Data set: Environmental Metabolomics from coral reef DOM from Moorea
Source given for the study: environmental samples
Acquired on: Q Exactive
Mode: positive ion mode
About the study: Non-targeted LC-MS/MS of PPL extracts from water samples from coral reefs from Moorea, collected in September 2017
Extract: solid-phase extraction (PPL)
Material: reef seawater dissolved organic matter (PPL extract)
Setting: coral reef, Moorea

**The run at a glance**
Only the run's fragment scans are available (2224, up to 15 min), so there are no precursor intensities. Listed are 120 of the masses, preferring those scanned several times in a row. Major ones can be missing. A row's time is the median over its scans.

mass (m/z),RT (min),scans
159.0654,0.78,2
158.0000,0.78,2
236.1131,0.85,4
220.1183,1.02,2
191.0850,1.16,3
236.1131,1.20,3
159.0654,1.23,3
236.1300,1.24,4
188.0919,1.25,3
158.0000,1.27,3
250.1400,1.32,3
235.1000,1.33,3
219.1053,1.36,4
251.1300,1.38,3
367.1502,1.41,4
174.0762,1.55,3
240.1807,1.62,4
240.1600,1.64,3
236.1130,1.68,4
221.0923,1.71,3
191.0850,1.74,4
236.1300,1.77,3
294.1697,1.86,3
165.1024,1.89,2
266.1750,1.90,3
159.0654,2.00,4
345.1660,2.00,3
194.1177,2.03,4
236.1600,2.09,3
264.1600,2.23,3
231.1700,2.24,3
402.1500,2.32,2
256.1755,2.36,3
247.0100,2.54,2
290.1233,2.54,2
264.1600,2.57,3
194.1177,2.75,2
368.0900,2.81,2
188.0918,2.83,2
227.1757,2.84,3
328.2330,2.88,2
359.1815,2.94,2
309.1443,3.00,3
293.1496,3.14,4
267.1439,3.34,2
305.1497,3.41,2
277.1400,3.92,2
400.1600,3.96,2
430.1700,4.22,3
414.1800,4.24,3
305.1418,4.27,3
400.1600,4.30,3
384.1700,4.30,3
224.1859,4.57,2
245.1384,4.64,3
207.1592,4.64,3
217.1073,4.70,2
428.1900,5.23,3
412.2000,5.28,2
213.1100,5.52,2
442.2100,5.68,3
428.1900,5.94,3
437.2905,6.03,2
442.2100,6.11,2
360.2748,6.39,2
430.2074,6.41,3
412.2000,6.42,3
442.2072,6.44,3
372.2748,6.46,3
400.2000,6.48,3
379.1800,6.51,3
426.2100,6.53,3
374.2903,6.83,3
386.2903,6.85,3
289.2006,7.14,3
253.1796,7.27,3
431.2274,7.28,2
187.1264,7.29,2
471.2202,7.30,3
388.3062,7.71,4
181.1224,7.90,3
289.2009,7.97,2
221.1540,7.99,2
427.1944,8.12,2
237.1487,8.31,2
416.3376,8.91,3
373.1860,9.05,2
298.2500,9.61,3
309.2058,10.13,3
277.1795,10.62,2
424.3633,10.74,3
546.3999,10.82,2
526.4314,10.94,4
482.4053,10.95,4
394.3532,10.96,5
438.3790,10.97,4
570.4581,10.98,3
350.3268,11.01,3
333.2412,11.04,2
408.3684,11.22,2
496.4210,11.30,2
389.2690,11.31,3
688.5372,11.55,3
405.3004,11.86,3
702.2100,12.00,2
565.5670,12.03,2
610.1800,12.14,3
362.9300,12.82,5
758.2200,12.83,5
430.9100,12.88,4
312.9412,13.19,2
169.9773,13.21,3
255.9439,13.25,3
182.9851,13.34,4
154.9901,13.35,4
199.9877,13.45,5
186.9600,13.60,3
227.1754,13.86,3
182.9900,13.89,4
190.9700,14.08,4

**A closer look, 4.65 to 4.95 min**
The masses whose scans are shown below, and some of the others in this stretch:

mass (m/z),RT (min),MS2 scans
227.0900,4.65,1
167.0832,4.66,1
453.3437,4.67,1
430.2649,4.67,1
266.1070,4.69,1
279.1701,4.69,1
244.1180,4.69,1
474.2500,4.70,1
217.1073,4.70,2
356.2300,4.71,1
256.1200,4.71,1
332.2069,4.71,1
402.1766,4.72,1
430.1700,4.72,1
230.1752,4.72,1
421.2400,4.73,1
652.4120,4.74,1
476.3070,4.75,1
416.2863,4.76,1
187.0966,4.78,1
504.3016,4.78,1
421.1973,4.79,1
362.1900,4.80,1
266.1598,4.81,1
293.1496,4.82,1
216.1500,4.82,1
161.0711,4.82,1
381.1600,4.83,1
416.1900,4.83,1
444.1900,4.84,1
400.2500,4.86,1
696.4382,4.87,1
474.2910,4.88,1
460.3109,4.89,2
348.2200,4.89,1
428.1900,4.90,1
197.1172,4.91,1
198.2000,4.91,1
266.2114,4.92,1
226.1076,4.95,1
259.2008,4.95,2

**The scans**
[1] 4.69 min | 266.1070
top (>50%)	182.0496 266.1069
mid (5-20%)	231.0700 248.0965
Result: [M+H]+ of C11H15N5OS, probably CSc1nc(NCC=C(C)CO)c2[nH]cnc2n1. Estimated probability 0.80. Likely class: Imidazopyrimidines.
Structure candidates for C11H15N5OS [M+H]+, most likely first: 80% CSc1nc(NCC=C(C)CO)c2[nH]cnc2n1; 20% other
Peak assignments: 182.0496: C6H8N5S+ from *Nc1nc(SC)nc2nc[nH]c12; 231.0700: C11H11N4S+ (H2O + NH3 lost); 248.0965: C11H14N5S+ (H2O lost); 266.1069: precursor

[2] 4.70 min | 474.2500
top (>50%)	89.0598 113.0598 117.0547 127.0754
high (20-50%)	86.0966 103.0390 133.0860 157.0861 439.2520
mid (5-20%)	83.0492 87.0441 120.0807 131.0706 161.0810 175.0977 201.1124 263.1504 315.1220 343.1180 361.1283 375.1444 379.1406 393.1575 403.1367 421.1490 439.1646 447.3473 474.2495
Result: Small ions: 161.0810 C7H13O4+, 157.0861 C8H13O3+, 133.0860 C6H13O3+, 131.0706 C6H11O3+, 127.0754 C7H11O2+, 120.0807 C8H10N+, 117.0547 C5H9O3+, 113.0598 C6H9O2+, 103.0390 C4H7O3+, 89.0598 C4H9O2+, 87.0441 C4H7O2+, 86.0966 C5H12N+, 83.0492 C5H7O+. Ranked ion formulas (unconfirmed): C26H36NO7+, score 0.15.

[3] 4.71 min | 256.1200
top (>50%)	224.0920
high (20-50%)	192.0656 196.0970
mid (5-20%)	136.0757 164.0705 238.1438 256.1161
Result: Probably not a sample metabolite as such: calcium adduct ion, CaC9H23NO3Na+. Estimated probability 0.58.

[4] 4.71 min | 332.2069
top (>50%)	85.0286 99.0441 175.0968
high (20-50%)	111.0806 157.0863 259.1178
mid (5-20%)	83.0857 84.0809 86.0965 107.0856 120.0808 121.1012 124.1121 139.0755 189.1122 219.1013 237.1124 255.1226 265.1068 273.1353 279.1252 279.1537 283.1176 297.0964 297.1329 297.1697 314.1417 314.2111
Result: [M+H]+ of CAR 9:1;O2, C16H29NO6 (rule-based lipid annotation).
Peak assignments: 83.0857: C6H11+; 84.0809: C5H10N+; 85.0286: C4H5O2+; 86.0965: C5H12N+; 99.0441: C5H7O2+; 107.0856: C8H11+; 111.0806: C7H11O+; 120.0808: C8H10N+; 121.1012: C9H13+; 124.1121: C8H14N+; 139.0755: C8H11O2+; 157.0863: C8H13O3+; 175.0968: C8H15O4+; 189.1122: C9H17O4+; 219.1013: C13H15O3+; 237.1124: C13H17O4+; 255.1226: C13H19O5+; 259.1178: C12H19O6+ (C4H11N lost); 297.1697: C16H25O5+ (H2O + NH3 lost)

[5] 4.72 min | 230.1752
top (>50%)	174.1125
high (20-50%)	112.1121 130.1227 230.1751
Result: [M+H]+ of C12H23NO3, probably Icaridin, CCC(C)OC(=O)N1CCCCC1CCO. Estimated probability 0.81. Likely class: Piperidines.
Structure candidates for C12H23NO3 [M+H]+, most likely first: 81% Icaridin, CCC(C)OC(=O)N1CCCCC1CCO; 19% other
Peak assignments: 112.1121: C7H14N+; 130.1227: C7H16NO+ from *N1CCCCC1CCO; 174.1125: C8H16NO3+ from *OC(=O)N1CCCCC1CCO; 230.1751: precursor

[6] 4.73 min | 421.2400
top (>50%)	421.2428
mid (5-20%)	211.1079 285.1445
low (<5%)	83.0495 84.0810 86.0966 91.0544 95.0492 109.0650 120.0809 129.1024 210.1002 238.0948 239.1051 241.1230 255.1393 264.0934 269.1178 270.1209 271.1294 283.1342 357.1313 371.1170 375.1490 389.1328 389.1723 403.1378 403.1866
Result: Small ions: 129.1024 C6H13N2O+, 120.0809 C8H10N+, 109.0650 C7H9O+, 95.0492 C6H7O+, 91.0544 C7H7+, 86.0966 C5H12N+, 84.0810 C5H10N+, 83.0495 C5H7O+.

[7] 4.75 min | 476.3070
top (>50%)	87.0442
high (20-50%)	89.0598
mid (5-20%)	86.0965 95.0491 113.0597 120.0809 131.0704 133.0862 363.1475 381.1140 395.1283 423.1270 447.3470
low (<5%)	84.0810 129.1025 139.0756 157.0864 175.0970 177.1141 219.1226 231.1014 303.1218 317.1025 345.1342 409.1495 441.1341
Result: Tentatively decaethylene glycol, OCCOCCOCCOCCOCCOCCOCCOCCOCCOCCO (C20H42O11, [M+NH4]+). Estimated probability 0.68. Likely class: Organooxygen compounds.
Structure candidates for C20H42O11 [M+NH4]+, most likely first: 68% decaethylene glycol, OCCOCCOCCOCCOCCOCCOCCOCCOCCOCCO; 3% COC(COCCOCCOCCOCCOCCOCCOCCOCCO)OC; 29% other
Peak assignments: 87.0442: C4H7O2+; 89.0598: C4H9O2+; 95.0491: C6H7O+; 113.0597: C6H9O2+; 131.0704: C6H11O3+; 133.0862: C6H13O3+; 139.0756: C8H11O2+; 157.0864: C8H13O3+; 175.0970: C8H15O4+; 219.1226: C10H19O5+; 231.1014: C14H15O3+

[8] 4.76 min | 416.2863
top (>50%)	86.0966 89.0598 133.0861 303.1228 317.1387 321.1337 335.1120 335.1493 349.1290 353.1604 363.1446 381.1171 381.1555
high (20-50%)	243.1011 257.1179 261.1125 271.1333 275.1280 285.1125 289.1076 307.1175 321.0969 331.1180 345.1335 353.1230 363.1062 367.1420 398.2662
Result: Composition C18H42NO9+; not identified further. A better scan would help confirm this. Some main peaks are unassigned, so the spectrum may be mixed.

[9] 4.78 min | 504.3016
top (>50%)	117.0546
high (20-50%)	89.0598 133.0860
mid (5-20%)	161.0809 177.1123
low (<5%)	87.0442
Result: [M+NH4]+ of C21H42O12, probably COC(=O)COCCOCCOCCOCCOCCOCCOCCOCCOCCO. Estimated probability 0.78. Likely class: Carboxylic acids and derivatives.
Structure candidates for C21H42O12 [M+NH4]+, most likely first: 78% COC(=O)COCCOCCOCCOCCOCCOCCOCCOCCOCCO; 22% other
Peak assignments: 87.0442: C4H7O2+; 89.0598: C4H9O2+ from *CCOCCO; 117.0546: C5H9O3+; 133.0860: C6H13O3+ from *CCOCCOCCO; 161.0809: C7H13O4+; 177.1123: C8H17O4+ from *CCOCCOCCOCCO

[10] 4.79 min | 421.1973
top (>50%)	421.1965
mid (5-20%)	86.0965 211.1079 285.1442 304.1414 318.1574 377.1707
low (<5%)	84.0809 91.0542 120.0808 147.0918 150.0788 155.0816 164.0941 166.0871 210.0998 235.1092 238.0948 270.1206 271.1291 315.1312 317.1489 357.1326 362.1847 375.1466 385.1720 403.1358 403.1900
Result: Ion formula probably C21H29N2O7+. Estimated probability 0.54.
Peak assignments: 84.0809: C5H10N+; 86.0965: C5H12N+; 91.0542: C7H7+; 120.0808: C8H10N+; 147.0918: C9H11N2+; 150.0788: C8H10N2O+•; 155.0816: C7H11N2O2+; 164.0941: C9H12N2O+•; 166.0871: C9H12NO2+; 210.0998: C10H14N2O3+•; 211.1079: C10H15N2O3+; 238.0948: C11H14N2O4+•; 270.1206: C12H18N2O5+•; 271.1291: C12H19N2O5+; 285.1442: C13H21N2O5+; 304.1414: C16H20N2O4+•; 315.1312: C14H21NO7+•; 317.1489: C17H21N2O4+; 318.1574: C17H22N2O4+•; 357.1326: C20H21O6+; 362.1847: C19H26N2O5+•; 377.1707: C19H25N2O6+ (C2H4O lost); 421.1965: precursor

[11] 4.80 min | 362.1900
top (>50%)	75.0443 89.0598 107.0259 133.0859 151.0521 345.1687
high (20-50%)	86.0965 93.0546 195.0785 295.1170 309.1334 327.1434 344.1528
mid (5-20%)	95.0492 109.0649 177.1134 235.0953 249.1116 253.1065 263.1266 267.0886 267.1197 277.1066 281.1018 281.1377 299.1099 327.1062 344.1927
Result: Small ions: 133.0859 C6H13O3+, 109.0649 C7H9O+, 95.0492 C6H7O+, 93.0546 C3H9O3+, 89.0598 C4H9O2+, 86.0965 C5H12N+, 75.0443 C3H7O2+.

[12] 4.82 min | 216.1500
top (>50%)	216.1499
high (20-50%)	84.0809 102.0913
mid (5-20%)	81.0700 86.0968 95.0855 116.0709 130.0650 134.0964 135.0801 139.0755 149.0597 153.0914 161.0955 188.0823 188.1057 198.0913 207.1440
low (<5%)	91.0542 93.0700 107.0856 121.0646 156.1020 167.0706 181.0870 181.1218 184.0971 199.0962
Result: Small ions: 134.0964 C9H12N+, 130.0650 C9H8N+, 107.0856 C8H11+, 95.0855 C7H11+, 93.0700 C7H9+, 91.0542 C7H7+, 86.0968 C5H12N+, 84.0809 C5H10N+, 81.0700 C6H9+.

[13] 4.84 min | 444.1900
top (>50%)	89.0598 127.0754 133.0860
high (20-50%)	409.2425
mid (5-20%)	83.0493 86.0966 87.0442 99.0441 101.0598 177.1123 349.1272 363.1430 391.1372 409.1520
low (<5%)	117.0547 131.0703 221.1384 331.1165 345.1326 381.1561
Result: Ranked ion formulas (unconfirmed): C19H31N3O7P+, score 0.55; C16H37ClNNaO7P+, score 0.41. The first would be C19H30N3O7P as [M+H]+. Under C19H31N3O7P+: peaks explained: 409.1520 C19H26N2O6P+, 177.1123 C8H17O4+, 133.0860 C6H13O3+, 131.0703 C6H11O3+, 127.0754 C7H11O2+, 117.0547 C5H9O3+, 101.0598 C5H9O2+, 99.0441 C5H7O2+, 89.0598 C4H9O2+, 87.0442 C4H7O2+, 86.0966 C5H12N+, 83.0493 C5H7O+.

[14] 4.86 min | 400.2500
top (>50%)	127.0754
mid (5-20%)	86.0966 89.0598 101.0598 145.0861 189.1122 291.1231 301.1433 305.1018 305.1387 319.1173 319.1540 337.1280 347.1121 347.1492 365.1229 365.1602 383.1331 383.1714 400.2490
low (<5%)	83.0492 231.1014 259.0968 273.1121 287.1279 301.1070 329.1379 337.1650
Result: Small ions: 145.0861 C7H13O3+, 127.0754 C7H11O2+, 101.0598 C5H9O2+, 89.0598 C4H9O2+, 86.0966 C5H12N+.

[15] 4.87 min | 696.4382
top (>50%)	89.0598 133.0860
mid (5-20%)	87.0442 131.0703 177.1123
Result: [M+NH4]+ of C30H62O16, probably HO-PEG15-OH, OCCOCCOCCOCCOCCOCCOCCOCCOCCOCCOCCOCCOCCOCCOCCO. Estimated probability 0.89. Likely class: Organooxygen compounds.
Structure candidates for C30H62O16 [M+NH4]+, most likely first: 89% HO-PEG15-OH, OCCOCCOCCOCCOCCOCCOCCOCCOCCOCCOCCOCCOCCOCCOCCO; 11% other
Peak assignments: 87.0442: C4H7O2+; 89.0598: C4H9O2+ from *CCOCCO; 131.0703: C6H11O3+; 133.0860: C6H13O3+ from *CCOCCOCCO; 177.1123: C8H17O4+ from *CCOCCOCCOCCO

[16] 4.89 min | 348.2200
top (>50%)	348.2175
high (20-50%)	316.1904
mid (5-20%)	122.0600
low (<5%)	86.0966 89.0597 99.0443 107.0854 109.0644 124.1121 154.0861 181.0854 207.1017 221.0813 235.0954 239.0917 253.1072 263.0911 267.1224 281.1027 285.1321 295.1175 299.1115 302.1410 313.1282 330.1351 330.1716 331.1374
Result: Small ions: 124.1121 C8H14N+, 122.0600 C7H8NO+, 99.0443 C5H7O2+.

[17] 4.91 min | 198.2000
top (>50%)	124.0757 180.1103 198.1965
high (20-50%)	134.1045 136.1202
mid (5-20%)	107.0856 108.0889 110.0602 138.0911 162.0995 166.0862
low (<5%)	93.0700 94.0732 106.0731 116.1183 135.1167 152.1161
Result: Unknown.

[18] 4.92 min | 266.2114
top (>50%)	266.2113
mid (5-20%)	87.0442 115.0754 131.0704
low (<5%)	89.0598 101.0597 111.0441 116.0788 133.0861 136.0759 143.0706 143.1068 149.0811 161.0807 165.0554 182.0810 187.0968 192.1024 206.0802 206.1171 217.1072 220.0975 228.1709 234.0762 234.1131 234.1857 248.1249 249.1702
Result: Ion formula probably C16H28NO2+. The call may need more than this one scan.

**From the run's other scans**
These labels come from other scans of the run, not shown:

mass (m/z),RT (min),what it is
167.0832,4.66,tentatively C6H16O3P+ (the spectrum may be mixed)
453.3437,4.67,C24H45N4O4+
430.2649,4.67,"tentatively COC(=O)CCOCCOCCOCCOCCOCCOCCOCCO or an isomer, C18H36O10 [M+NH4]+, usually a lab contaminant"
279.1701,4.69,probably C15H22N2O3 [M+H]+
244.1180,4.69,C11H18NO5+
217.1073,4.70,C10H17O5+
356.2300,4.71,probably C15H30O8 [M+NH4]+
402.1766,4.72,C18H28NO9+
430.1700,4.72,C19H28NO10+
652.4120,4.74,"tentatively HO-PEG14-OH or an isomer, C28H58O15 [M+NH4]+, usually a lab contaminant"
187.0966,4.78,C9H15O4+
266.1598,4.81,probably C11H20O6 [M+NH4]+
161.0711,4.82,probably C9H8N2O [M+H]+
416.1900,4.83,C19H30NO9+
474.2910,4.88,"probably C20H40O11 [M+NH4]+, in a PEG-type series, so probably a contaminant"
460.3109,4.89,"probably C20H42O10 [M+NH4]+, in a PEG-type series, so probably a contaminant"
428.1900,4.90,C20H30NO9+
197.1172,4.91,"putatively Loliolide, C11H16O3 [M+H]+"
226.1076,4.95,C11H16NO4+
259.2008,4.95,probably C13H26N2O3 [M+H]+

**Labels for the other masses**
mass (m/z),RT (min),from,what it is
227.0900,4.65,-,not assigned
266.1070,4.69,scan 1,"likely CSc1nc(NCC=C(C)CO)c2[nH]cnc2n1, C11H15N5OS [M+H]+"
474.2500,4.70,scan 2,not assigned
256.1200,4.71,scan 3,probably a calcium adduct ion
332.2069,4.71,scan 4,"CAR 9:1;O2, C16H29NO6 [M+H]+"
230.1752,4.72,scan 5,"likely Icaridin, C12H23NO3 [M+H]+"
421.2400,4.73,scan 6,not assigned
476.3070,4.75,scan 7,"tentatively decaethylene glycol, C20H42O11 [M+NH4]+, usually a lab contaminant"
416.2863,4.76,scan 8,"probably C18H42NO9+ (the spectrum may be mixed), in a PEG-type series, so probably a contaminant"
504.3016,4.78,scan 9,"likely COC(=O)COCCOCCOCCOCCOCCOCCOCCOCCOCCO, C21H42O12 [M+NH4]+, usually a lab contaminant"
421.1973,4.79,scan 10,tentatively C21H29N2O7+
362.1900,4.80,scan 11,not assigned
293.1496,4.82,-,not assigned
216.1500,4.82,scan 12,not assigned
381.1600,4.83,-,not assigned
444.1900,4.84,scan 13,not assigned
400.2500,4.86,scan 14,not assigned
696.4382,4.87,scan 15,"likely HO-PEG15-OH, C30H62O16 [M+NH4]+, usually a lab contaminant"
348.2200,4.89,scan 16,not assigned
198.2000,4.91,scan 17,not assigned
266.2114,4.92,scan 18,tentatively C16H28NO2+